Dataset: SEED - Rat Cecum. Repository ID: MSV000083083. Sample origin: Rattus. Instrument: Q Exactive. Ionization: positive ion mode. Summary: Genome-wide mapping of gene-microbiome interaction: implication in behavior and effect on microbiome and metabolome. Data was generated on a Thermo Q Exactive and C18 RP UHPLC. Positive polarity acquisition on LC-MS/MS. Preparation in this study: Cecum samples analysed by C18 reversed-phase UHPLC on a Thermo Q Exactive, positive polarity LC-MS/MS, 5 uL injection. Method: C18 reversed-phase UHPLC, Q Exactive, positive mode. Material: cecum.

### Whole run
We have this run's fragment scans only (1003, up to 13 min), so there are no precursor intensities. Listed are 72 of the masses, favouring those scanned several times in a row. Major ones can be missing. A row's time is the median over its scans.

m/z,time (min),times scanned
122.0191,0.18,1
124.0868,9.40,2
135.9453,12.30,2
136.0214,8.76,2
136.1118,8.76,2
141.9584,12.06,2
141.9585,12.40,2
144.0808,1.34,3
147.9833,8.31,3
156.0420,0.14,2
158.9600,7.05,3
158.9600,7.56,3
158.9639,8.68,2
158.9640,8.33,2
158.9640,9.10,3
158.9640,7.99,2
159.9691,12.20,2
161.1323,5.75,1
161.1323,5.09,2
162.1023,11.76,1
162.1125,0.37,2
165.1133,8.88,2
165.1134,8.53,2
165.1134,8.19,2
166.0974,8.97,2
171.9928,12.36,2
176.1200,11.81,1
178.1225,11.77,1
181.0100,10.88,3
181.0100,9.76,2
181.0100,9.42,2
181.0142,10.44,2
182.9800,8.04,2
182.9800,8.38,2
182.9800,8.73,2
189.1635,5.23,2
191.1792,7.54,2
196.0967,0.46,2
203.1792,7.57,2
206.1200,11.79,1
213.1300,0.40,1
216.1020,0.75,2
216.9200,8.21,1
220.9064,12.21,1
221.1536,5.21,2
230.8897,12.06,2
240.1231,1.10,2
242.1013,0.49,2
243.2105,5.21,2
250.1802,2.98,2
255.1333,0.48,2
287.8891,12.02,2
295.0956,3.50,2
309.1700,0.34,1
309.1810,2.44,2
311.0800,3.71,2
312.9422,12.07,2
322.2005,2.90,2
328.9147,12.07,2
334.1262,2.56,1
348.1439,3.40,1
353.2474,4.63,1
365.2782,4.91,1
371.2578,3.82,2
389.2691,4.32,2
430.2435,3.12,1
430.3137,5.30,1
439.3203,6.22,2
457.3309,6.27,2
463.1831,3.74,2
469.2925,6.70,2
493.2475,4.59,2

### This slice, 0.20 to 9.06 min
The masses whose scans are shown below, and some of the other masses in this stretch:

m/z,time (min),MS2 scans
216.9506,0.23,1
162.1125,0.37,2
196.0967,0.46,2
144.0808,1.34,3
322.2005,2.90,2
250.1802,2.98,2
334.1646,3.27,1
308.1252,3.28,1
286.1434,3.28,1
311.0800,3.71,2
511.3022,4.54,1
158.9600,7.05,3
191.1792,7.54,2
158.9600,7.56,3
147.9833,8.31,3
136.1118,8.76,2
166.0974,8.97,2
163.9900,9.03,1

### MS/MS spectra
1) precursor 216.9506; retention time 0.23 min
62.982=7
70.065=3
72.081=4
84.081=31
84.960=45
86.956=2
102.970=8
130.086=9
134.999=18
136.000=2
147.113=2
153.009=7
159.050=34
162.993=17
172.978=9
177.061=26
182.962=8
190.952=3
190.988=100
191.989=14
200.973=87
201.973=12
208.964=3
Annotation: Unknown.

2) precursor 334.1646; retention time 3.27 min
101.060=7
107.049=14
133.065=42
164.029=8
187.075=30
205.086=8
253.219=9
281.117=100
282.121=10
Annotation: C18H24NO5+; most likely C18H20O5 as [M+NH4]+. No structure assigned.
Structure candidates for C18H20O5 [M+NH4]+, most likely first:
  O=C(O)C(Cc1cccc(O)c1)C(CO)Cc1cccc(O)c1 (in silico) 0.14
  something else 0.86
Peaks:
  281.117 = C18H17O3+
  205.086 = C12H13O3+
  187.075 = C12H11O2+
  133.065 = C9H9O+
  107.049 = C7H7O+
  101.060 = C5H9O2+

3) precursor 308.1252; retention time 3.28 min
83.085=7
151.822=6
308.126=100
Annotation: C17H19NNaO3+; most likely C17H19NO3 as [M+Na]+. No structure assigned. This scan alone may not settle the call.
Structure candidates for C17H19NO3 [M+Na]+, most likely first:
  Norcodeine, COc1ccc2c3c1OC1C(O)C=CC4C(C2)NCCC341 0.25
  something else 0.75
Peaks:
  308.126 = C17H19NNaO3+ precursor
  83.085 = C6H11+

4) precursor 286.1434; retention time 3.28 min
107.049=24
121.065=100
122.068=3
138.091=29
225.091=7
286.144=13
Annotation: Comes out with scan 3, and the two masses fit one molecule, C17H19NO3, as [M+Na]+ there and [M+H]+ here. Likely 3-(4-hydroxyphenyl)-N-[2-(4-hydroxyphenyl)ethyl]propanamide, O=C(CCc1ccc(O)cc1)NCCc1ccc(O)cc1 (C17H19NO3, [M+H]+).
Structure candidates for C17H19NO3 [M+H]+, most likely first:
  3-(4-hydroxyphenyl)-N-[2-(4-hydroxyphenyl)ethyl]propanamide, O=C(CCc1ccc(O)cc1)NCCc1ccc(O)cc1 0.72
  something else 0.28
Peaks:
  286.144 = C17H20NO3+ precursor
  225.091 = C15H13O2+
  138.091 = C8H12NO+ from *NCCc1ccc(O)cc1
  121.065 = C8H9O+ from *CCc1ccc(O)cc1
  107.049 = C7H7O+ hydroxybenzyl

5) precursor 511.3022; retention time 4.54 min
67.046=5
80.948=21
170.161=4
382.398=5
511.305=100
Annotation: Tentative composition C29H44NaO6+. This ion alone may not settle the call.

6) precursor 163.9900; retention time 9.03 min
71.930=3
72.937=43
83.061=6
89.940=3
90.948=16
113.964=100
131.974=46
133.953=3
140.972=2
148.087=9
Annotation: Reads as inorganic or metal-containing ion.

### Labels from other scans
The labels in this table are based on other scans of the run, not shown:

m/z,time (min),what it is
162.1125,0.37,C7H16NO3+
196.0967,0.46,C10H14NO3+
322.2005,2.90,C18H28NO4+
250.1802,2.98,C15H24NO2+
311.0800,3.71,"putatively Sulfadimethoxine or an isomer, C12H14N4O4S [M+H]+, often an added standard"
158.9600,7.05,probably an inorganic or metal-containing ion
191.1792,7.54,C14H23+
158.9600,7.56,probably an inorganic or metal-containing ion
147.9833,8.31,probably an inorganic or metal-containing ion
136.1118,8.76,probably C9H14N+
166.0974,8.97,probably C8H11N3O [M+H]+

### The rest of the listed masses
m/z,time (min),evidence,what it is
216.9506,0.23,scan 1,not assigned
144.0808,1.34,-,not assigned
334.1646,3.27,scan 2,probably C18H20O5 [M+NH4]+
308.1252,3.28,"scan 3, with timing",probably [M+Na]+ of the molecule that gives 286.1434 (C17H19NO3)
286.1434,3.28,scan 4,"likely 3-(4-hydroxyphenyl)-N-[2-(4-hydroxyphenyl)ethyl]propanamide, C17H19NO3 [M+H]+"
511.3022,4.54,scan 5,tentatively C29H44NaO6+
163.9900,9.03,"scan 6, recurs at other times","probably an inorganic or metal-containing ion (perhaps background, or a peak's tail)"

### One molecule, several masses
- At 3.28 min, 2 masses probably come from one molecule, likely 3-(4-hydroxyphenyl)-N-[2-(4-hydroxyphenyl)ethyl]propanamide (C17H19NO3): 286.1434 [M+H]+ and 308.1252 [M+Na]+.